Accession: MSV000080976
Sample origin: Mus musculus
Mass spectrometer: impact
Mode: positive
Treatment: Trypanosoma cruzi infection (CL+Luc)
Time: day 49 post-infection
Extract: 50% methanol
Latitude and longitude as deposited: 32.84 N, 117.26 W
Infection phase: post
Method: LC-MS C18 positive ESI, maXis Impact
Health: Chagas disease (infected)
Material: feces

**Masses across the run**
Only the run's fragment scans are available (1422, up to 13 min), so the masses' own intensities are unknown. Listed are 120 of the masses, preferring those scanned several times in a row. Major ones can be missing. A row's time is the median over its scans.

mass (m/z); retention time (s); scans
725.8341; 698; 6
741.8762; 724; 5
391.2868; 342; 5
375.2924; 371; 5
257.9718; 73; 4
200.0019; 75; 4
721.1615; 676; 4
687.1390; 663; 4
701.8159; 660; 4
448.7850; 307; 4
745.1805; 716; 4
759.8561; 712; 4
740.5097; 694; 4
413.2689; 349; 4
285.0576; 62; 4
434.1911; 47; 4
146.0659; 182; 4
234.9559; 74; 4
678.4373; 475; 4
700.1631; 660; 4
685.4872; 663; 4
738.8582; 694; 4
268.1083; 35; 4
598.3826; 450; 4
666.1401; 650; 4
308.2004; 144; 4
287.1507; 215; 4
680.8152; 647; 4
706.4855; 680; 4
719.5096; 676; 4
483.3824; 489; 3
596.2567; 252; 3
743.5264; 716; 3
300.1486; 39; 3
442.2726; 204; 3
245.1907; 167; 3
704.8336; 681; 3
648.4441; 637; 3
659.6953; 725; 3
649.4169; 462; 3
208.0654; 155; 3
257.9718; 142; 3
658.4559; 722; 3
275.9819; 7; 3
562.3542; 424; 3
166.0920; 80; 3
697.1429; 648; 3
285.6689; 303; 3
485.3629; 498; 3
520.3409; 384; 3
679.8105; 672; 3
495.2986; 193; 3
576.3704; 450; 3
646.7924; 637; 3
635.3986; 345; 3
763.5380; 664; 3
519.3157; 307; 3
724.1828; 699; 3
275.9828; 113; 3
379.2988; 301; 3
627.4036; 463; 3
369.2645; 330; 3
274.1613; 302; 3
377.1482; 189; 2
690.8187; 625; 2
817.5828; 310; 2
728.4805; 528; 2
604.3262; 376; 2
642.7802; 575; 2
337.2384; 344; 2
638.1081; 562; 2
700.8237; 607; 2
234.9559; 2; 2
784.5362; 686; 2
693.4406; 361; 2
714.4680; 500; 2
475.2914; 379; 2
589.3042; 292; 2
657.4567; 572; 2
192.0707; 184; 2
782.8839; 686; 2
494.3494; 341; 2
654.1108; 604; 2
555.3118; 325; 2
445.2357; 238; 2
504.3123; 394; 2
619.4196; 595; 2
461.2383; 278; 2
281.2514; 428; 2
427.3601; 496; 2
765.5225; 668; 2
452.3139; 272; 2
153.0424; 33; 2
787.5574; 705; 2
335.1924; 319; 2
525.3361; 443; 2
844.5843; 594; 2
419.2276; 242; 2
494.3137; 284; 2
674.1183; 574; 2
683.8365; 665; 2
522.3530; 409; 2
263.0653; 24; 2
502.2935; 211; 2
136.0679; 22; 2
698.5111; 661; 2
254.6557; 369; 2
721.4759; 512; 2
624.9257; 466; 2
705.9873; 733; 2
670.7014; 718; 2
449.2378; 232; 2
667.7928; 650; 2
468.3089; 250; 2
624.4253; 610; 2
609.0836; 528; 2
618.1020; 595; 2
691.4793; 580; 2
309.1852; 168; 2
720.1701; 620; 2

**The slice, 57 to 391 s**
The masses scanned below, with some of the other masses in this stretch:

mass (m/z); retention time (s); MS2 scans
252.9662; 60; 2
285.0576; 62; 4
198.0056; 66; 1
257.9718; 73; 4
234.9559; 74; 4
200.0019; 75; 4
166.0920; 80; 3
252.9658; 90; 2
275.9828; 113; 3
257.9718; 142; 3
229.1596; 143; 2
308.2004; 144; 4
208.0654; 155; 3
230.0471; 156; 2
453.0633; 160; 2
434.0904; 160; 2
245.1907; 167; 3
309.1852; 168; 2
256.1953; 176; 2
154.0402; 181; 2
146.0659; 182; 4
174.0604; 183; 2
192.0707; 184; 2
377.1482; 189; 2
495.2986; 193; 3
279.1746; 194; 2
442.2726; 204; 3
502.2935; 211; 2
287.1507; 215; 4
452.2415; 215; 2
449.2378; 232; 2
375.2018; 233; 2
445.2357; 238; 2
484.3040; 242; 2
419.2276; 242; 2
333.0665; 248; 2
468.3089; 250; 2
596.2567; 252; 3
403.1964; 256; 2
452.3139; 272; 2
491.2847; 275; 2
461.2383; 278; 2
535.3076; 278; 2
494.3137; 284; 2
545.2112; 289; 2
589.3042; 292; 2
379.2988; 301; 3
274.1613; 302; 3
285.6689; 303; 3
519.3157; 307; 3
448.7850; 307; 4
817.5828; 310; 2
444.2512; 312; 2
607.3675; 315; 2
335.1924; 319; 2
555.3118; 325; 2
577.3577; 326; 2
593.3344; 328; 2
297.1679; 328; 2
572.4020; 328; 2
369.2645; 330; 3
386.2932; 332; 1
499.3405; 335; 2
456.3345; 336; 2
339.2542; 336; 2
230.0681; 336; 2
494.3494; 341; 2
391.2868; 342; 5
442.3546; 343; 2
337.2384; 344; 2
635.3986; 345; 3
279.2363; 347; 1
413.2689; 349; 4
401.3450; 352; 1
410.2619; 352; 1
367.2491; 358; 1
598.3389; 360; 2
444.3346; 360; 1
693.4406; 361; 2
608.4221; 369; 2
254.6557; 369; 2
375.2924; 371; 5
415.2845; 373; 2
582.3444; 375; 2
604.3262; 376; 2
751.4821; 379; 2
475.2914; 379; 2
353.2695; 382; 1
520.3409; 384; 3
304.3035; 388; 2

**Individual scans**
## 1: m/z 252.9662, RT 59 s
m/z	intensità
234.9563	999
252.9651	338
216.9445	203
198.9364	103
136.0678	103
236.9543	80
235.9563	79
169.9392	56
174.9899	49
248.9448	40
Likely inorganic or metal-containing ion. (p = 0.80)

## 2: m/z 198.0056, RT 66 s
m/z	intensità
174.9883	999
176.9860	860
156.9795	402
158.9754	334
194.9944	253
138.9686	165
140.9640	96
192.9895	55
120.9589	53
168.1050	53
Likely inorganic or metal-containing ion. (p = 0.80)

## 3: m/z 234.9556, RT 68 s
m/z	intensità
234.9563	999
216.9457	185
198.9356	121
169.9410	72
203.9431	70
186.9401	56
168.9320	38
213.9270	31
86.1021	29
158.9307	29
Likely inorganic or metal-containing ion. (p = 0.80)

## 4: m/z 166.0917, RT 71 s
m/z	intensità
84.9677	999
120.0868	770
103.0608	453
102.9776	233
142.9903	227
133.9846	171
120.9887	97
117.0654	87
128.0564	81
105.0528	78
Precursor loses CH2O2 to 120.0868.

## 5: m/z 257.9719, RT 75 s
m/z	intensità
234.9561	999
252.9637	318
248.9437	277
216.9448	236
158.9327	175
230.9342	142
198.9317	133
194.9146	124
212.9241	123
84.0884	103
Likely inorganic or metal-containing ion. (p = 0.80)

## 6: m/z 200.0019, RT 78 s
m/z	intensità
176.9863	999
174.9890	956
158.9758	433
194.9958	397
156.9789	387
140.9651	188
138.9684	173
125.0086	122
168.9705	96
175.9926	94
Likely inorganic or metal-containing ion. (p = 0.80)

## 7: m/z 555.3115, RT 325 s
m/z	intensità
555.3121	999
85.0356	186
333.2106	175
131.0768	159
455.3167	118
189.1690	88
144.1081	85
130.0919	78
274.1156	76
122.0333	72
Unassigned.

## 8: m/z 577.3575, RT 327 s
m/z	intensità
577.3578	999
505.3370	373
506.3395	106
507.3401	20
C27H54NaO11+; most likely C27H54O11 as [M+Na]+. No structure assigned. This ion alone may not settle the call. (p = 0.89)

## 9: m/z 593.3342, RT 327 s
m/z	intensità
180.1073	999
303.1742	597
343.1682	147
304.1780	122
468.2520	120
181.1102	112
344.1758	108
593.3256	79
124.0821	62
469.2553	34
Appears at about the same time as scan 8, and together they fit one molecule, C27H54O11, as [M+Na]+ there and [M+K]+ here. Without that clue: Composition C33H45N4O6+; not identified further.

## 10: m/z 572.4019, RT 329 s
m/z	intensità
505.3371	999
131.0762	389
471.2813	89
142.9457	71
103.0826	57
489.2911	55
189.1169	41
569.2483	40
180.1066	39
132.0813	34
Appears at about the same time as scan 8, and together they fit one molecule, C27H54O11, as [M+Na]+ there and [M+NH4]+ here. That would make the ion C27H58NO11+.
Chance of each structure for C27H54O11 [M+NH4]+:
CC(O)COC(C)COC(C)COC(C)COC(C)COC(C)COC(C)COC(C)COC(C)C(=O)O (in silico) (19%)
CC(O)COC(C)COC(C)COC(C)C(=O)OC(C)COC(C)COC(C)COC(C)COC(C)CO (6%)
CC(O)COC(C)COC(C)COC(C)COC(C)COC(C)COC(C)COC(C)COCCC(=O)O (3%)
not listed (72%)
Peaks:
505.3371 C26H49O9+
471.2813 C21H43O11+

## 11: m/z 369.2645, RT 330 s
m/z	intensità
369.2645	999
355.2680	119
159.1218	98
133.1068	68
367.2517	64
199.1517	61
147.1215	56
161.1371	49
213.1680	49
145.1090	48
Tentative composition C21H37O5+. This ion alone may not settle the call.

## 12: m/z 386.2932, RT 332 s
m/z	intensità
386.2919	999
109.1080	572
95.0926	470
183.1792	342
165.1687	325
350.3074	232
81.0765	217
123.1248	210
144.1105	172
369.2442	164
Tentative composition C21H40NO5+. A better scan would help confirm this. Some main peaks are unassigned, so the spectrum may be mixed.

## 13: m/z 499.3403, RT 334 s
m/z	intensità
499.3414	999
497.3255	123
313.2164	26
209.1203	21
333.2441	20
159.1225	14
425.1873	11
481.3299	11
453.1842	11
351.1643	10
Tentative composition C29H48NaO5+. A better scan would help confirm this.

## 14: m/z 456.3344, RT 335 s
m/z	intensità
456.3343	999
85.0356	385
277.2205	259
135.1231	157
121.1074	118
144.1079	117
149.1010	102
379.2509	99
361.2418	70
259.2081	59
Tentative composition C25H46NO6+.

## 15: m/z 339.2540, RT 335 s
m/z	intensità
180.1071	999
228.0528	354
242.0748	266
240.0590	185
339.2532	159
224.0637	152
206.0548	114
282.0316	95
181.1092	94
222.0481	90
Tentative composition C18H36NaO4+. This ion alone may not settle the call. Some main peaks are unassigned, so the spectrum may be mixed.

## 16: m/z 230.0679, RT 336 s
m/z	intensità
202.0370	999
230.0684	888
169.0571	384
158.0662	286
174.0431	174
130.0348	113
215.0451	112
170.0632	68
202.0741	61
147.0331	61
Precursor loses C2H4 to 202.0370. Ranked ion formulas (unconfirmed): C10H16NOS2+, score 0.27.

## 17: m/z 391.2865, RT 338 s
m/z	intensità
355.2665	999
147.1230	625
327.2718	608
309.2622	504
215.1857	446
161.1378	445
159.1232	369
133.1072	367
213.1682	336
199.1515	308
Composition C24H39O4+; not identified further. A better scan would help confirm this. Some main peaks are unassigned, so the spectrum may be mixed.

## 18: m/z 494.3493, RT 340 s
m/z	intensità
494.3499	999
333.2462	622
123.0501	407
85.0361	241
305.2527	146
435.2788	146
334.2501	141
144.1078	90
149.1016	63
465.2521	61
Tentative composition C28H48NO6+. A better scan would help confirm this.

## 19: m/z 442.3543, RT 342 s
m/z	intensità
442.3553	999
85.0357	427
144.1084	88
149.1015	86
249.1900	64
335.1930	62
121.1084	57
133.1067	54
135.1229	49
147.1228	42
Tentative composition C25H48NO5+. A better scan would help confirm this.

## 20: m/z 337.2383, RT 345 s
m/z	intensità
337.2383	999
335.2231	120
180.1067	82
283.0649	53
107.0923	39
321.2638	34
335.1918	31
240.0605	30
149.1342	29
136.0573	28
Tentative composition C20H33O4+. A better scan would help confirm this.

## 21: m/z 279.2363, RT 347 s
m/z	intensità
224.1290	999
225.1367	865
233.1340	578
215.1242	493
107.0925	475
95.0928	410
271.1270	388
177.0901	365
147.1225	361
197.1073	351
No confident match or formula.

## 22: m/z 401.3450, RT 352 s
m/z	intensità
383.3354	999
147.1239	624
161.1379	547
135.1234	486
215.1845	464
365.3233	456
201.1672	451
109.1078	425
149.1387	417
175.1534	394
Composition C27H45O2+; not identified further. Some main peaks are unassigned, so the spectrum may be mixed.

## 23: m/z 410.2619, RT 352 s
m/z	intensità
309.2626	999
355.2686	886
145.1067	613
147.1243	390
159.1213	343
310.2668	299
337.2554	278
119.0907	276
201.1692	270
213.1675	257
Small ions: 147.1243 C5H15N4O+.

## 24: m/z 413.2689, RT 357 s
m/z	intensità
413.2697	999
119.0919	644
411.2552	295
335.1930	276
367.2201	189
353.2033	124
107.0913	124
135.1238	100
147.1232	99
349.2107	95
C24H38NaO4+; most likely C24H38O4 as [M+Na]+. No structure assigned. Some main peaks are unassigned, so the spectrum may be mixed.

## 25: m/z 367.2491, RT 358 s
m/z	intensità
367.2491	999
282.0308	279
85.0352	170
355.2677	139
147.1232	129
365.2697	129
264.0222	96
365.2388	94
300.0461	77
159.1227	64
Tentative composition C21H35O5+. A better scan would help confirm this.

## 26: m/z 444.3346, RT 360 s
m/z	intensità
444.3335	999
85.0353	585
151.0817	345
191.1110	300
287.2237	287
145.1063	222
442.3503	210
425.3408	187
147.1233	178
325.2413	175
Tentative composition C24H46NO6+. Some main peaks are unassigned, so the spectrum may be mixed.

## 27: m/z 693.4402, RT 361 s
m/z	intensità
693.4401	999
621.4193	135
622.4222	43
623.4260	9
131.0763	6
C33H66NaO13+; most likely C33H66O13 as [M+Na]+. No structure assigned. This ion alone may not settle the call. (p = 0.85)

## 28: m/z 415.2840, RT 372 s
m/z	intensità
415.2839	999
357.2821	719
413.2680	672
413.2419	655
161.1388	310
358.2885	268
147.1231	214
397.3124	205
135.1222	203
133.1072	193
Tentative composition C24H40NaO4+. A better scan would help confirm this. Some main peaks are unassigned, so the spectrum may be mixed.

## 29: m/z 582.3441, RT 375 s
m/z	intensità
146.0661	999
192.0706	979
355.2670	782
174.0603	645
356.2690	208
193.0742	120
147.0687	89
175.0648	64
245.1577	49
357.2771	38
Composition C34H48NO7+; not identified further. A better scan would help confirm this.

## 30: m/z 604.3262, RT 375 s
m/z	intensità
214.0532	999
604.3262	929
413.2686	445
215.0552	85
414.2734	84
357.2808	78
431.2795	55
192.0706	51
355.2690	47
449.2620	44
Tentative composition C34H47NNaO7+. (p = 0.64).
Chance of each structure for C34H47NO7 [M+Na]+:
CC(CCC(=O)O)C1CCC2C3C(O)CC4CC(OC(=O)CC5C(=O)Nc6ccccc65)CCC4(C)C3CC(O)C12C (in silico) (23%)
not listed (77%)
Peaks:
604.3262 precursor
214.0532 C12H8NO3+

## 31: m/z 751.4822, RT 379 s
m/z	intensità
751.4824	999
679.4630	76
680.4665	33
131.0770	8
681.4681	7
Tentative composition C36H72NaO14+. This ion alone may not settle the call. (p = 0.77)

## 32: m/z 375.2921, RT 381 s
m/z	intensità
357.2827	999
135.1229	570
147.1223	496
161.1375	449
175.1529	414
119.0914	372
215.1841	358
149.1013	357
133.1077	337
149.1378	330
Composition C24H39O3+; not identified further. Some main peaks are unassigned, so the spectrum may be mixed.

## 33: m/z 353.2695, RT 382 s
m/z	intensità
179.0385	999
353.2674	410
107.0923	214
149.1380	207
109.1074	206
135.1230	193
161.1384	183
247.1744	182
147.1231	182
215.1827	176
Tentative composition C21H37O4+. A better scan would help confirm this. Some main peaks are unassigned, so the spectrum may be mixed.

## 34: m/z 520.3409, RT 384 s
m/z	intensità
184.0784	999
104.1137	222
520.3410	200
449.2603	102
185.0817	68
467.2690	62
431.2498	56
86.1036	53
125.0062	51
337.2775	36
C26H51NO7P+; most likely C26H50NO7P as [M+H]+. No structure assigned. (p = 0.89).
Peaks:
520.3410 precursor
184.0784 C12H10NO+

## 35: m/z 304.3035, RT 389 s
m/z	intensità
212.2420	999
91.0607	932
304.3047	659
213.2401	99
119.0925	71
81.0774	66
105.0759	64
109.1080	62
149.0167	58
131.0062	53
Tentative composition C21H38N+. A better scan would help confirm this. Some main peaks are unassigned, so the spectrum may be mixed.

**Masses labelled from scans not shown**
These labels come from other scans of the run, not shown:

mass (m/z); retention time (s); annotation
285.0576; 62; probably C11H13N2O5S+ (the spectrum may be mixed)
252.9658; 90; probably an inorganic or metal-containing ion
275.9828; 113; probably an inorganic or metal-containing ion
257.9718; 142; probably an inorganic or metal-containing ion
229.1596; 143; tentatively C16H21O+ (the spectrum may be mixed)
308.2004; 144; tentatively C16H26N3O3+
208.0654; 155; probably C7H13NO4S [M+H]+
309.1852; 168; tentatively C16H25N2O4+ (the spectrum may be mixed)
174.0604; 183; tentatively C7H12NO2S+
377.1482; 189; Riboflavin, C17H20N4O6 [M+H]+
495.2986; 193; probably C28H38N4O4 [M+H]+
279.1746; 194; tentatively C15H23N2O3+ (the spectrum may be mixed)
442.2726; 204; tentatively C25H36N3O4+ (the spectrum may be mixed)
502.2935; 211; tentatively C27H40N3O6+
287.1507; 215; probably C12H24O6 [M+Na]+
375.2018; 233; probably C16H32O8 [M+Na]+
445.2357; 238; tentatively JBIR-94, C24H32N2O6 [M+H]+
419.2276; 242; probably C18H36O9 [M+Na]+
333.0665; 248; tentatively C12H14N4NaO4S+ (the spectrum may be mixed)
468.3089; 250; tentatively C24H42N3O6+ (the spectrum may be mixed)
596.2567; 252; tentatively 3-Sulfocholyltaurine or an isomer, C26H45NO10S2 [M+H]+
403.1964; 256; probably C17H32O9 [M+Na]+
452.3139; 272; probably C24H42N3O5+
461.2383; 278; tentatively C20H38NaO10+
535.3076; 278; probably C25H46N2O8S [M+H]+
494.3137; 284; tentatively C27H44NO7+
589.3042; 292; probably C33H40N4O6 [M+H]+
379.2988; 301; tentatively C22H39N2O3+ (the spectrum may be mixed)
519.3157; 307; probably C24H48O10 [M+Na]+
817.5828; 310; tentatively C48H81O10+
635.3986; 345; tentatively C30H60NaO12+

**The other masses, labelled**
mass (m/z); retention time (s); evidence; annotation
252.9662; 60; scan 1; probably an inorganic or metal-containing ion
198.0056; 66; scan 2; probably an inorganic or metal-containing ion
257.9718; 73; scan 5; probably an inorganic or metal-containing ion
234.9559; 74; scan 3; probably an inorganic or metal-containing ion
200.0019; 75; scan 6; probably an inorganic or metal-containing ion
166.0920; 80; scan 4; unlabelled
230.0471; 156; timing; probably [M+Na]+ of the molecule that gives 208.0654 (C7H13NO4S)
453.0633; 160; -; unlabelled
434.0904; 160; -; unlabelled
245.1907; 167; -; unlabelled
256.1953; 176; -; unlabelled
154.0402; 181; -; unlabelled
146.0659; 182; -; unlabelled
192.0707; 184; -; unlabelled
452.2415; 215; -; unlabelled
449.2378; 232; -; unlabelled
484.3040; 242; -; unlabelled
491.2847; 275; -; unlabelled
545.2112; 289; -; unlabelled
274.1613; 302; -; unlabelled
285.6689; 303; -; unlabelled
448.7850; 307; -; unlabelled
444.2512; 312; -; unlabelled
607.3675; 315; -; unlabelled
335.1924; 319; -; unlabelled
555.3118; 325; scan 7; unlabelled
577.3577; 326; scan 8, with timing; probably [M+Na]+ of the molecule that gives 572.4020 (C27H54O11)
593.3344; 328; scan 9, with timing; probably C33H45N4O6+, though it may just be [M+K]+ of the molecule that gives 572.4020 (C27H54O11)
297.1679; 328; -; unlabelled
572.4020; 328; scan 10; probably C27H54O11 [M+NH4]+
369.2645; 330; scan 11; tentatively C21H37O5+
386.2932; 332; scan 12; tentatively C21H40NO5+ (the spectrum may be mixed)
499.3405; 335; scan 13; tentatively C29H48NaO5+
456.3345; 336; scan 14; tentatively C25H46NO6+
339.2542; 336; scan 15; tentatively C18H36NaO4+ (the spectrum may be mixed)
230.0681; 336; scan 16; unlabelled
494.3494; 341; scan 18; tentatively C28H48NO6+
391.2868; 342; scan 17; probably C24H39O4+ (the spectrum may be mixed)
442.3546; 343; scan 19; tentatively C25H48NO5+
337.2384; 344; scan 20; tentatively C20H33O4+
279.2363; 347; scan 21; unlabelled
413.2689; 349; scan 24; probably C24H38O4 [M+Na]+ (the spectrum may be mixed)
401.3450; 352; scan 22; probably C27H45O2+ (the spectrum may be mixed)
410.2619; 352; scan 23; unlabelled
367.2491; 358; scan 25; tentatively C21H35O5+
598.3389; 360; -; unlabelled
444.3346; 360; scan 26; tentatively C24H46NO6+ (the spectrum may be mixed)
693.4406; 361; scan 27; probably C33H66O13 [M+Na]+
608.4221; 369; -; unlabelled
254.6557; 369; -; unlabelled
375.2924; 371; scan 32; probably C24H39O3+ (the spectrum may be mixed)
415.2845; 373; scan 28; tentatively C24H40NaO4+ (the spectrum may be mixed)
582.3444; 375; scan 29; probably C34H48NO7+
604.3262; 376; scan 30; tentatively C34H47NNaO7+
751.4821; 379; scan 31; tentatively C36H72NaO14+
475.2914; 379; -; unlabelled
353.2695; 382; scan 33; tentatively C21H37O4+ (the spectrum may be mixed)
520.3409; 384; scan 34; probably C26H50NO7P [M+H]+
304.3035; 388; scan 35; tentatively C21H38N+ (the spectrum may be mixed)

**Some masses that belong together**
- At 155 s, 2 masses probably come from one molecule, C7H13NO4S: 208.0654 [M+H]+ and 230.0471 [M+Na]+.
- At 328 s, 2 masses probably come from one molecule, C27H54O11: 572.4020 [M+NH4]+ and 577.3577 [M+Na]+.